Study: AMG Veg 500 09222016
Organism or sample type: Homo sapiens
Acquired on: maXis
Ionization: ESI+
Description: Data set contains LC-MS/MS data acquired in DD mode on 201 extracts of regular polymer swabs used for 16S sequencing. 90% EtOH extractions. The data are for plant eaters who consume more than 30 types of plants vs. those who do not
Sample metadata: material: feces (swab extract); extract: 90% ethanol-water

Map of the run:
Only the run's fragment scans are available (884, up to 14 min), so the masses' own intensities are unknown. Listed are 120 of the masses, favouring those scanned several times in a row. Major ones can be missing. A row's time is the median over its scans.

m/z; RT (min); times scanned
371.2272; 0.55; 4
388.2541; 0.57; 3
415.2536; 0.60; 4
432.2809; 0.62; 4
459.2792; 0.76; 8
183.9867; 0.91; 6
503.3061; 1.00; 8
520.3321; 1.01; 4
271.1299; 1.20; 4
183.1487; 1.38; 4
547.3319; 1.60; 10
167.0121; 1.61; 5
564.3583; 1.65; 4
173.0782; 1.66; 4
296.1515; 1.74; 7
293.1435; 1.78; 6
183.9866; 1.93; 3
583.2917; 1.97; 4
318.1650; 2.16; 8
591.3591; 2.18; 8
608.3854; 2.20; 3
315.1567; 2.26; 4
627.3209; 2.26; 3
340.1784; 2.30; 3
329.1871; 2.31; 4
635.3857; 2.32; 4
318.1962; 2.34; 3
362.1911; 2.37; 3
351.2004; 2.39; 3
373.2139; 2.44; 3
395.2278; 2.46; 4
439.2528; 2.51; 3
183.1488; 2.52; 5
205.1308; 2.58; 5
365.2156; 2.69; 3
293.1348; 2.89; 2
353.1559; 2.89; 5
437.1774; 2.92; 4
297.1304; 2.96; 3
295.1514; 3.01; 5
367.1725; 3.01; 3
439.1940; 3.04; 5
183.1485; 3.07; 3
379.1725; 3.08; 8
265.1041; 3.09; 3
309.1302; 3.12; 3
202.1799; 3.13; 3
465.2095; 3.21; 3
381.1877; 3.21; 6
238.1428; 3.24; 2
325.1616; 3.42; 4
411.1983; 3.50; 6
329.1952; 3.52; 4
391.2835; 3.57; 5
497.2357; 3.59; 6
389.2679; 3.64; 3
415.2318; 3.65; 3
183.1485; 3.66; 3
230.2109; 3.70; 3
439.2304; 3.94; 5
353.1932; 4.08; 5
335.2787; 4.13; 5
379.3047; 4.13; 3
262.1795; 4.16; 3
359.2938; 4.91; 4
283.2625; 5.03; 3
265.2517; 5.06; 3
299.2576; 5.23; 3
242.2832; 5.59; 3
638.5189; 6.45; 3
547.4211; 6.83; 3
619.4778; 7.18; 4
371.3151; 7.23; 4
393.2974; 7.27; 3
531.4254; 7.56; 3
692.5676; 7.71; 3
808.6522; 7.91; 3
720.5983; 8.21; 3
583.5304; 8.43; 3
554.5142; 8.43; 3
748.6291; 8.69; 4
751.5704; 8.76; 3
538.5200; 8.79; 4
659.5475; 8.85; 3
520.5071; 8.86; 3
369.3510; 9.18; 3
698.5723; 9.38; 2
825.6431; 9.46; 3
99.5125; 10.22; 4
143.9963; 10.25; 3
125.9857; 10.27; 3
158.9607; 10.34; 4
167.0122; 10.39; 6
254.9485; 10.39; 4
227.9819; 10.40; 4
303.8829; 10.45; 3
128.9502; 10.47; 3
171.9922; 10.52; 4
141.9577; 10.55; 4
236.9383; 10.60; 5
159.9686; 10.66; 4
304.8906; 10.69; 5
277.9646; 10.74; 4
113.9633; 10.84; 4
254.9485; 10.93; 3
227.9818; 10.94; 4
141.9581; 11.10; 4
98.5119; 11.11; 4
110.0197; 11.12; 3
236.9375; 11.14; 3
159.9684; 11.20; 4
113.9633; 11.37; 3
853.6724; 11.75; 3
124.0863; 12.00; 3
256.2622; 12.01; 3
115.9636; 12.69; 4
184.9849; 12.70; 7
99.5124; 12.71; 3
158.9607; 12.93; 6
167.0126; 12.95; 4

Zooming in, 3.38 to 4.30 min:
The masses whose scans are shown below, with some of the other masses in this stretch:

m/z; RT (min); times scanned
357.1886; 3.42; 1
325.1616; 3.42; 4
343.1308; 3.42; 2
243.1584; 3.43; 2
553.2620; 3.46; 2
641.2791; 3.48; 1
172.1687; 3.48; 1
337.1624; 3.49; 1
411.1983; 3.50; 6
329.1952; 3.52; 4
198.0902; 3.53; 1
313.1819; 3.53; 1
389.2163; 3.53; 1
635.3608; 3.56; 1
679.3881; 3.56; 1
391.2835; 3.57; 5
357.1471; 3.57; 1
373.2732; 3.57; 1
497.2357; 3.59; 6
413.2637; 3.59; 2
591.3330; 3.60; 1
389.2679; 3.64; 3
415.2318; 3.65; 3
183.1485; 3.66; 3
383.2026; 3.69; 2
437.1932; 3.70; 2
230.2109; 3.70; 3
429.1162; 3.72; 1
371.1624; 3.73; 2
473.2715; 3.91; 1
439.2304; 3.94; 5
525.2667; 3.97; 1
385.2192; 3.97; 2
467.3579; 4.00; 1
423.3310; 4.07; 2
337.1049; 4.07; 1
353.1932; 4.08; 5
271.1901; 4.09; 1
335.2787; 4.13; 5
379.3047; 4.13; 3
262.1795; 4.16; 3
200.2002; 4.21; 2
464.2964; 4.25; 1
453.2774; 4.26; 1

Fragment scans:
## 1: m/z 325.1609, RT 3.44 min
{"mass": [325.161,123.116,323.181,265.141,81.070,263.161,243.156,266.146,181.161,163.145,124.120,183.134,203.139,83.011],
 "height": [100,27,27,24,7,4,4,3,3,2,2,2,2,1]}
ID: C15H26NaO6+; most likely C15H26O6 as [M+Na]+. No structure assigned.
Possible structures for C15H26O6 [M+Na]+ (probability):
- 2,2-bis(acetyloxymethyl)heptyl acetate, CCCCCC(COC(C)=O)(COC(C)=O)COC(C)=O 0.08
- (3,6-diacetyloxy-2,4-dimethylheptyl) acetate, CC(=O)OCC(C)C(OC(C)=O)C(C)CC(C)OC(C)=O 0.08
- none of these 0.84
Peak assignments:
- 325.161 = C15H26NaO6+ precursor
- 265.141 = C13H22NaO4+
- 263.161 = C14H24NaO3+
- 243.156 = C11H24NaO4+
- 203.139 = C12H20NaO+
- 123.116 = C9H15+
- 83.011 = C2H4NaO2+
- 81.070 = C6H9+

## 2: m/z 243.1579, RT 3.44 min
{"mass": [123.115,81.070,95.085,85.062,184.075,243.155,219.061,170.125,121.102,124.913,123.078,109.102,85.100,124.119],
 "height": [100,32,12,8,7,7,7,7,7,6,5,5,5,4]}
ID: Ion formula C13H23O4+; adduct and structure open. A better scan would help confirm this. Some main peaks are unassigned, so the spectrum may be mixed.

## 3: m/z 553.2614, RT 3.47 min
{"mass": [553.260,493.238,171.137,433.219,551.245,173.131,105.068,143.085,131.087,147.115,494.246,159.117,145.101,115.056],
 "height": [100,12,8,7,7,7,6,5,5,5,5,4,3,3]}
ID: Tentative composition C26H42NaO11+. A better scan would help confirm this.
Peak assignments:
- 553.260 = C26H42NaO11+ precursor
- 494.246 = C24H39NaO9+•
- 493.238 = C24H38NaO9+
- 173.131 = C13H17+
- 171.137 = C10H19O2+
- 145.101 = C11H13+
- 143.085 = C11H11+

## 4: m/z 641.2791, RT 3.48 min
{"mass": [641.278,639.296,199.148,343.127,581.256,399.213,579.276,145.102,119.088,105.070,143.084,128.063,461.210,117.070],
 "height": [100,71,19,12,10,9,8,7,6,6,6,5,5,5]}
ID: Neutral losses: C2H4O2 to 581.256. Low-mass fragments fit 143.084 C11H11+, 117.070 C9H9+, 105.070 C8H9+.

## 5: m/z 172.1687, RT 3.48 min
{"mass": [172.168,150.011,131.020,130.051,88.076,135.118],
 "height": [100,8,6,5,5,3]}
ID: Ion formula C10H22NO+; adduct and structure open. A better scan would help confirm this.

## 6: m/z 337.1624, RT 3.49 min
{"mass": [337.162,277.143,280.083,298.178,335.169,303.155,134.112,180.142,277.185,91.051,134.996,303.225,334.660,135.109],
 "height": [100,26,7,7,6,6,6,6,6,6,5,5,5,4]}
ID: Tentative composition C16H26NaO6+. This spectrum alone may not be enough to confirm it.

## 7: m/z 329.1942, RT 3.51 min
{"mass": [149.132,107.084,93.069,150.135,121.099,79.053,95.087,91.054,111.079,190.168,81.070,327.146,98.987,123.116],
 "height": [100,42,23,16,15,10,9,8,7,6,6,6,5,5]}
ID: C17H29O6+; most likely C17H28O6 as [M+H]+. No structure assigned. A better scan would help confirm this.
Peak assignments:
- 149.132 = C11H17+
- 123.116 = C9H15+
- 107.084 = C8H11+
- 93.069 = C7H9+
- 91.054 = C7H7+
- 81.070 = C6H9+
- 79.053 = C6H7+

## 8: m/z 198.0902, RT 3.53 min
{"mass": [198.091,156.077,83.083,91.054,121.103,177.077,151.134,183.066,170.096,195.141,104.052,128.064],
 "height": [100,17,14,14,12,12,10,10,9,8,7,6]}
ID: Tentative composition C13H12NO+. A better scan would help confirm this.

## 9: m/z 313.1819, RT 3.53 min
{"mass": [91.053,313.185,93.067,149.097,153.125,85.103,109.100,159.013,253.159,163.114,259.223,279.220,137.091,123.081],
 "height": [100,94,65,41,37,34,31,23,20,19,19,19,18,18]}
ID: Neutral losses: C2H4O2 to 253.159. Low-mass fragments fit 123.081 C8H11O+, 91.053 C7H7+. Often a marker: 91.053 (benzyl or tropylium); isomers are possible.

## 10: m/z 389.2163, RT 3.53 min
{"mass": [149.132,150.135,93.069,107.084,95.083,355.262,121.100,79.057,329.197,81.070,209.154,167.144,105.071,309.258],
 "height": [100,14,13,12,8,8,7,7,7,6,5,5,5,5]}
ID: C19H33O8+; most likely C19H32O8 as [M+H]+. No structure assigned. Likely class: Carboxylic acids and derivatives.
Peak assignments:
- 329.197 = C17H29O6+
- 209.154 = C13H21O2+
- 149.132 = C11H17+
- 121.100 = C9H13+
- 107.084 = C8H11+
- 105.071 = C8H9+
- 93.069 = C7H9+
- 81.070 = C6H9+

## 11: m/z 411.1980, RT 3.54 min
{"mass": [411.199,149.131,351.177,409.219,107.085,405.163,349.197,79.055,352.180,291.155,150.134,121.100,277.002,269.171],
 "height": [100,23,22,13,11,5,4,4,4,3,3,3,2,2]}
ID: Comes out with scan 10, and together they fit one molecule, C19H32O8, as [M+H]+ there and [M+Na]+ here. That would make the ion C19H32NaO8+.
Peak assignments:
- 411.199 = C19H32NaO8+ precursor
- 351.177 = C17H28NaO6+
- 349.197 = C18H30NaO5+
- 291.155 = C15H24NaO4+
- 269.171 = C13H26NaO4+
- 149.131 = C11H17+
- 121.100 = C9H13+
- 107.085 = C8H11+
- 79.055 = C6H7+

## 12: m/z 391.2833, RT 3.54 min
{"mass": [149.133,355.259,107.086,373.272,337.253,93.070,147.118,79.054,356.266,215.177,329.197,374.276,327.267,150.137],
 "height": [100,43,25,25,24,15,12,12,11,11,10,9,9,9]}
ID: C24H39O4+; most likely C24H38O4 as [M+H]+. No structure assigned. Likely class: Steroids and steroid derivatives.
Possible structures for C24H38O4 [M+H]+ (probability):
- 12-Ketolithocholic acid, CC(CCC(=O)O)C1CCC2C3CCC4CC(O)CCC4(C)C3CC(=O)C12C 0.20
- 3beta-Hydroxy-11-oxo-5beta-cholan-24-oic Acid, CC(CCC(=O)O)C1CCC2C3CCC4CC(O)CCC4(C)C3C(=O)CC12C 0.06
- 3a,7k-chenodeoxy-cholic-acid, CC(CCC(=O)O)C1CCC2C3C(=O)CC4CC(O)CCC4(C)C3CCC12C 0.06
- 7beta-Hydroxy-12-oxo-5beta-cholan-24-oic Acid, CC(CCC(=O)O)C1CCC2C3C(O)CC4CCCCC4(C)C3CC(=O)C12C 0.03
- none of these 0.65
Peak assignments:
- 373.272 = C24H37O3+
- 337.253 = C24H33O+
- 327.267 = C23H35O+
- 149.133 = C11H17+
- 107.086 = C8H11+
- 93.070 = C7H9+
- 79.054 = C6H7+

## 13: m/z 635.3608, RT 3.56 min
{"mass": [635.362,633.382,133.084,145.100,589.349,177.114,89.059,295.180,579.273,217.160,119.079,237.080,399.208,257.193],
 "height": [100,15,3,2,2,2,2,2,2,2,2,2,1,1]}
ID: Low-mass fragments fit 89.059 C4H9O2+.

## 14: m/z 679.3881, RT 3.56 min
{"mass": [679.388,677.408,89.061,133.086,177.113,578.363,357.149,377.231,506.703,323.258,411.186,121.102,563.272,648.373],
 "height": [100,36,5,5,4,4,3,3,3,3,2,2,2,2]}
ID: Low-mass fragments fit 133.086 C6H13O3+.

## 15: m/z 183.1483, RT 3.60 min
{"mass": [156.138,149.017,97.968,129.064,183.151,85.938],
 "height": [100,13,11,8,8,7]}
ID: Ion formula C10H19N2O+; adduct and structure open. A better scan would help confirm this.
Peak assignments:
- 183.151 = C10H19N2O+ precursor
- 156.138 = C9H18NO+

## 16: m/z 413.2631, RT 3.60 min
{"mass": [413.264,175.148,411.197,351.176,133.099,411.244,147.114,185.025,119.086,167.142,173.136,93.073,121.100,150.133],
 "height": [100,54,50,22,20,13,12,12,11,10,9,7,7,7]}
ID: Appears at about the same time as scan 12, and the two masses fit one molecule, C24H38O4, as [M+H]+ there and [M+Na]+ here. Without that clue: Unknown.

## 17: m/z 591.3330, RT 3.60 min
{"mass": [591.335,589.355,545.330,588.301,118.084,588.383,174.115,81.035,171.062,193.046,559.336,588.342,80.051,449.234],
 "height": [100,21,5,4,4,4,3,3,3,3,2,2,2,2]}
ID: Unassigned.

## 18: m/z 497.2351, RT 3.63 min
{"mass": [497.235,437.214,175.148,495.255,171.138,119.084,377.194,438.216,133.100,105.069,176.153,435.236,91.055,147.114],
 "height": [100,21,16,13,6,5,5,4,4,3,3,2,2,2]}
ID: Tentative composition C23H38NaO10+.
Peak assignments:
- 497.235 = C23H38NaO10+ precursor
- 437.214 = C21H34NaO8+
- 435.236 = C22H36NaO7+
- 175.148 = C13H19+
- 171.138 = C10H19O2+
- 133.100 = C10H13+
- 119.084 = C9H11+
- 105.069 = C8H9+
- 91.055 = C7H7+

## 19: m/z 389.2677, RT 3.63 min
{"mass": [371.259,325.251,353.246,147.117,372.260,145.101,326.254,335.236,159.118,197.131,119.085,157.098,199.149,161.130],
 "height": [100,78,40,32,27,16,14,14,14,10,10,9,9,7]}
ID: C24H37O4+; most likely C24H36O4 as [M+H]+. No structure assigned. Likely class: Steroids and steroid derivatives.
Possible structures for C24H36O4 [M+H]+ (probability):
- 3,12-Diketocholanic acid, CC(CCC(=O)O)C1CCC2C3CCC4CC(=O)CCC4(C)C3CC(=O)C12C 0.48
- 7,12-Dioxo-5beta-cholan-24-oic acid, CC(CCC(=O)O)C1CCC2C3C(=O)CC4CCCCC4(C)C3CC(=O)C12C 0.04
- CC(CCC(=O)O)C1CCC2C3CCC4CCCC(=O)C4(C)C3CC(=O)C12C 0.04
- 3,7-Diketocholanic acid, CC(CCC(=O)O)C1CCC2C3C(=O)CC4CC(=O)CCC4(C)C3CCC12C 0.03
- none of these 0.41
Peak assignments:
- 371.259 = C24H35O3+
- 353.246 = C24H33O2+
- 335.236 = C24H31O+
- 325.251 = C23H33O+
- 199.149 = C15H19+
- 147.117 = C11H15+
- 145.101 = C11H13+
- 119.085 = C9H11+

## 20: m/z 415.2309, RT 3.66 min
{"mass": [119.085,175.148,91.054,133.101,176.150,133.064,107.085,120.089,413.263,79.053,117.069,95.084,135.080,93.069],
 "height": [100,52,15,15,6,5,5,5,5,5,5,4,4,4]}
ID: C21H35O8+; most likely C21H34O8 as [M+H]+. No structure assigned.
Possible structures for C21H34O8 [M+H]+ (probability):
- CC(=O)OC(C)C=CC1=C(C)CC(OC2OC(CO)C(O)C(O)C2O)CC1(C)C (in silico) 0.11
- none of these 0.89
Peak assignments:
- 175.148 = C13H19+
- 133.101 = C10H13+
- 133.064 = C9H9O+
- 119.085 = C9H11+
- 117.069 = C9H9+
- 107.085 = C8H11+
- 95.084 = C7H11+
- 91.054 = C7H7+

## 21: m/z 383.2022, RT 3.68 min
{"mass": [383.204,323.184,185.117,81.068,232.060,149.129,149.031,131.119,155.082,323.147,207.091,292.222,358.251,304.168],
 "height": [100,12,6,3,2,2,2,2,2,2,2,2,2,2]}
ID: Not annotated.

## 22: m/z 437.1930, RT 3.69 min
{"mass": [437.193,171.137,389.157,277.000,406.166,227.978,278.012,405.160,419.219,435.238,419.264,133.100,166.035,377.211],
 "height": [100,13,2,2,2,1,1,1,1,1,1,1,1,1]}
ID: Tentative composition C24H30NaO6+.
Possible structures for C24H30O6 [M+Na]+ (probability):
- Eplerenone, COC(=O)C1CC2=CC(=O)CCC2(C)C23OC2CC2(C)C(CCC24CCC(=O)O4)C13 0.18
- none of these 0.82
Peak assignments:
- 437.193 = C24H30NaO6+ precursor
- 171.137 = C10H19O2+

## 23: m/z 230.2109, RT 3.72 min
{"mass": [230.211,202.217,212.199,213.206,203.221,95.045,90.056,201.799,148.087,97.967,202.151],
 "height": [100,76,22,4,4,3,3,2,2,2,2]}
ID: C13H28NO2+; most likely C13H27NO2 as [M+H]+. No structure assigned.
Peak assignments:
- 230.211 = C13H28NO2+ precursor
- 212.199 = C13H26NO+
- 202.217 = C12H28NO+

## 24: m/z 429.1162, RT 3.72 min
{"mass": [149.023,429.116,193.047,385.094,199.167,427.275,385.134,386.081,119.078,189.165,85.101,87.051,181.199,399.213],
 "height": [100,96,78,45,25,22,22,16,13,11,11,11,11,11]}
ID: Tentative composition C22H21O9+. A better scan would help confirm this.

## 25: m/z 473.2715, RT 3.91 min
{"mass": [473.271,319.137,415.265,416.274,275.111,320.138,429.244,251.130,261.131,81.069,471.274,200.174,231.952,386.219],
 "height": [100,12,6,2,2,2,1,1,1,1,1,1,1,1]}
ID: [M+Na]+ of C22H42O9; best candidate, uncertain: CCCCCCCCCC(=O)OCCOCCOCCOCCOCCOCC(=O)O.
Possible structures for C22H42O9 [M+Na]+ (probability):
- CCCCCCCCCC(=O)OCCOCCOCCOCCOCCOCC(=O)O 0.66
- none of these 0.34
Peak assignments:
- 473.271 = C22H42NaO9+ precursor
- 429.244 = C20H38NaO8+
- 415.265 = C20H40NaO7+
- 261.131 = C10H22NaO6+
- 81.069 = C6H9+

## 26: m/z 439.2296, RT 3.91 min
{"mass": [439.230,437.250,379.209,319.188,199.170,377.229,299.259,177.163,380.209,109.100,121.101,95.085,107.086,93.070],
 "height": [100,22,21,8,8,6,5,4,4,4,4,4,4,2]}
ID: C21H36NaO8+; most likely C21H36O8 as [M+Na]+. No structure assigned. Likely class: Carboxylic acids and derivatives.
Peak assignments:
- 439.230 = C21H36NaO8+ precursor
- 379.209 = C19H32NaO6+
- 377.229 = C20H34NaO5+
- 199.170 = C12H23O2+
- 177.163 = C13H21+
- 121.101 = C9H13+
- 109.100 = C8H13+
- 107.086 = C8H11+
- 95.085 = C7H11+
- 93.070 = C7H9+

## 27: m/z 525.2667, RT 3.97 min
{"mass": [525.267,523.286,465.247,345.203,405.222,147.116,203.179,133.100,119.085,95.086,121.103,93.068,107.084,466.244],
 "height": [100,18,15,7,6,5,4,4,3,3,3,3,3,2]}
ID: Neutral losses: C2H4O2 to 465.247, C6H12O6 to 345.203. Low-mass fragments fit 147.116 C11H15+, 119.085 C9H11+, 107.084 C8H11+, 95.086 C7H11+.

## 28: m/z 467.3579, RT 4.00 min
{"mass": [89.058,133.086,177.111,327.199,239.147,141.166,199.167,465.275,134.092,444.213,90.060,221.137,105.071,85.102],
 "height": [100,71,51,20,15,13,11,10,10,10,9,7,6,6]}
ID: Unassigned.

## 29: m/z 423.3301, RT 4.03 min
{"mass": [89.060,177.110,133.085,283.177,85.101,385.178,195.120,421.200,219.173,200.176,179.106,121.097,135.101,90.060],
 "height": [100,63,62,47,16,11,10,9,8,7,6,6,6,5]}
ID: Tentative composition C22H47O7+. A better scan would help confirm this.
Possible structures for C22H46O7 [M+H]+ (probability):
- CCCCCCCCCCOCCOCCOCCOCCOCCOCCO 0.25
- OCCCCCCCCCCCCOCCOCCOCCOCCOCCO 0.03
- none of these 0.72
Peak assignments:
- 219.173 = C15H23O+
- 179.106 = C11H15O2+
- 135.101 = C6H15O3+
- 133.085 = C6H13O3+
- 89.060 = C4H9O2+
- 85.101 = C6H13+

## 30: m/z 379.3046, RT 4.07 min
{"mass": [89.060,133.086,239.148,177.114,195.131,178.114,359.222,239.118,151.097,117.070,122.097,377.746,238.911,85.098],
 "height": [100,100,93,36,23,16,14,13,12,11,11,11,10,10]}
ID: C20H43O6+; most likely C20H42O6 as [M+H]+. No structure assigned. A better scan would help confirm this.
Possible structures for C20H42O6 [M+H]+ (probability):
- 2-[2-[2-[2-(2-decoxyethoxy)ethoxy]ethoxy]ethoxy]ethanol, CCCCCCCCCCOCCOCCOCCOCCOCCO 0.26
- CCCCCCC(C)CCOCCOCCOCCOCCOCCO 0.05
- CCCCCC(C)CCCOCCOCCOCCOCCOCCO 0.04
- CCCCCCCC(C)COCCOCCOCCOCCOCCO 0.04
- CCCC(C)CCCCCOCCOCCOCCOCCOCCO 0.03
- none of these 0.58
Peak assignments:
- 239.148 = C10H23O6+
- 151.097 = C6H15O4+
- 133.086 = C6H13O3+
- 117.070 = C9H9+
- 89.060 = C4H9O2+

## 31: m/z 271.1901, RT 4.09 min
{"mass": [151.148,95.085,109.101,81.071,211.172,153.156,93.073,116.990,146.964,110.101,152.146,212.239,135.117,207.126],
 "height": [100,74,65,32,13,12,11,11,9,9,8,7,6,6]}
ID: C15H27O4+; most likely C15H26O4 as [M+H]+. No structure assigned. A better scan would help confirm this.
Peak assignments:
- 151.148 = C11H19+
- 135.117 = C10H15+
- 109.101 = C8H13+
- 95.085 = C7H11+

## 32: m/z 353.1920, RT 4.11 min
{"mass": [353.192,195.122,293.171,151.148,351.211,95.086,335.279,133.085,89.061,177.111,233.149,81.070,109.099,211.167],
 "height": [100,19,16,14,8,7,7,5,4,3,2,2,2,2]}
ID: C17H30NaO6+; most likely C17H30O6 as [M+Na]+. No structure assigned.
Possible structures for C17H30O6 [M+Na]+ (probability):
- CCCCCCCCC(OC(C)=O)C(COC(C)=O)OC(C)=O (in silico) 0.05
- 2,2-bis(acetyloxymethyl)nonyl acetate, CCCCCCCC(COC(C)=O)(COC(C)=O)COC(C)=O 0.05
- none of these 0.90
Peak assignments:
- 353.192 = C17H30NaO6+ precursor
- 293.171 = C15H26NaO4+
- 233.149 = C13H22NaO2+
- 211.167 = C11H24NaO2+
- 195.122 = C8H19O5+
- 177.111 = C8H17O4+
- 151.148 = C11H19+
- 133.085 = C6H13O3+
- 95.086 = C7H11+
- 81.070 = C6H9+

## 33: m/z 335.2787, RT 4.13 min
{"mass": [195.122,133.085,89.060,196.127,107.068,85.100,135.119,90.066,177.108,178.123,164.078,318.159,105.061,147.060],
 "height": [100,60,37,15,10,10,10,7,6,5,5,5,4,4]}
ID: C18H39O5+; most likely C18H38O5 as [M+H]+. No structure assigned. A better scan would help confirm this.
Possible structures for C18H38O5 [M+H]+ (probability):
- 2-[2-[2-(2-decoxyethoxy)ethoxy]ethoxy]ethanol, CCCCCCCCCCOCCOCCOCCOCCO 0.31
- 2-[2-[2-[2-(3-methylnonoxy)ethoxy]ethoxy]ethoxy]ethanol, CCCCCCC(C)CCOCCOCCOCCOCCO 0.07
- 2-[2-[2-[2-(2-methylnonoxy)ethoxy]ethoxy]ethoxy]ethanol, CCCCCCCC(C)COCCOCCOCCOCCO 0.06
- 2-[2-[2-[2-(4-methylnonoxy)ethoxy]ethoxy]ethoxy]ethanol, CCCCCC(C)CCCOCCOCCOCCOCCO 0.04
- 2-[2-[2-[2-(6-methylnonoxy)ethoxy]ethoxy]ethoxy]ethanol, CCCC(C)CCCCCOCCOCCOCCOCCO 0.03
- none of these 0.49
Peak assignments:
- 195.122 = C8H19O5+

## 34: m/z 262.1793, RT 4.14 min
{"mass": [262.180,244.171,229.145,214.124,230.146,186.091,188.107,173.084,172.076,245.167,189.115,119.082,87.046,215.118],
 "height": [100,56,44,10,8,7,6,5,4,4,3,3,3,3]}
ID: Ion formula C16H24NO2+; adduct and structure open. A better scan would help confirm this.

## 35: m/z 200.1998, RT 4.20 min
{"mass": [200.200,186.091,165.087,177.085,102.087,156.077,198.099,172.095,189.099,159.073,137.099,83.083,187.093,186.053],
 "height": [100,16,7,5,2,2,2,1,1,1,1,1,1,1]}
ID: Ion formula C12H26NO+; adduct and structure open.

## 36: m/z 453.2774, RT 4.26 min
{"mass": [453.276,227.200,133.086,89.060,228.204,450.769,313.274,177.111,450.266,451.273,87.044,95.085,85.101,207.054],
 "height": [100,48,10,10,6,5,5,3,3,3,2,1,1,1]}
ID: Low-mass fragments fit 133.086 C6H13O3+, 89.060 C4H9O2+. Often a marker: 133.086 (polyethylene glycol unit), 89.060 (polyethylene glycol unit); isomers are possible.

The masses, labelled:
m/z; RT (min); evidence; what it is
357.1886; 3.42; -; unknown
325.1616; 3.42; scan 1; probably C15H26O6 [M+Na]+
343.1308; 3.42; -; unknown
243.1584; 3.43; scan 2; probably C13H23O4+ (the spectrum may be mixed)
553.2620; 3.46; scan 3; tentatively C26H42NaO11+
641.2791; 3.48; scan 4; unknown
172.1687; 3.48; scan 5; probably C10H22NO+
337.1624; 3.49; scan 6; tentatively C16H26NaO6+
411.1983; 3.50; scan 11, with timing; probably [M+Na]+ of the molecule that gives 389.2163 (C19H32O8)
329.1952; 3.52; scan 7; probably C17H28O6 [M+H]+
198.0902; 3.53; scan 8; tentatively C13H12NO+
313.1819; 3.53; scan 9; unknown
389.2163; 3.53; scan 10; probably C19H32O8 [M+H]+
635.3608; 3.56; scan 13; unknown
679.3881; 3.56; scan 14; unknown
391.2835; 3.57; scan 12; probably C24H38O4 [M+H]+
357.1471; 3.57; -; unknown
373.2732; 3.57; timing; probably [M+H-H2O]+ of the molecule that gives 391.2835 (C24H38O4)
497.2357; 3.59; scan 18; tentatively C23H38NaO10+
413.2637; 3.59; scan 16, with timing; probably [M+Na]+ of the molecule that gives 391.2835 (C24H38O4)
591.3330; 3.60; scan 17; unknown
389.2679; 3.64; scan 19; probably C24H36O4 [M+H]+
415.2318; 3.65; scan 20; probably C21H34O8 [M+H]+
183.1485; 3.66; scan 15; probably C10H19N2O+
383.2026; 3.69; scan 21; unknown
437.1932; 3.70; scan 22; tentatively C24H30NaO6+
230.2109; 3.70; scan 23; probably C13H27NO2 [M+H]+
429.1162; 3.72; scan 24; tentatively C22H21O9+
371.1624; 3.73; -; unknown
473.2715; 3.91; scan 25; tentatively CCCCCCCCCC(=O)OCCOCCOCCOCCOCCOCC(=O)O, C22H42O9 [M+Na]+, usually a lab contaminant
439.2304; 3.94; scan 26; probably C21H36O8 [M+Na]+
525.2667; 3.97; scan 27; unknown
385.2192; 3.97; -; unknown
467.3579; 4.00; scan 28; unknown
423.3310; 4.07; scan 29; tentatively C22H47O7+
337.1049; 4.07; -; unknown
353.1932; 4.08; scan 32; probably C17H30O6 [M+Na]+
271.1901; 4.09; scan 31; probably C15H26O4 [M+H]+
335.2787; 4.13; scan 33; probably C18H38O5 [M+H]+
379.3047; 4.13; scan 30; probably C20H42O6 [M+H]+
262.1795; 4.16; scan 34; probably C16H24NO2+
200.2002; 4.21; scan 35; probably C12H26NO+
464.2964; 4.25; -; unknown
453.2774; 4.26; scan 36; unknown

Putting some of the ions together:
- At 3.53 min, 2 masses probably come from one molecule, C19H32O8: 389.2163 [M+H]+ and 411.1983 [M+Na]+.
- At 3.57 min, 3 masses probably come from one molecule, C24H38O4: 391.2835 [M+H]+, 413.2637 [M+Na]+ and 373.2732 [M+H-H2O]+.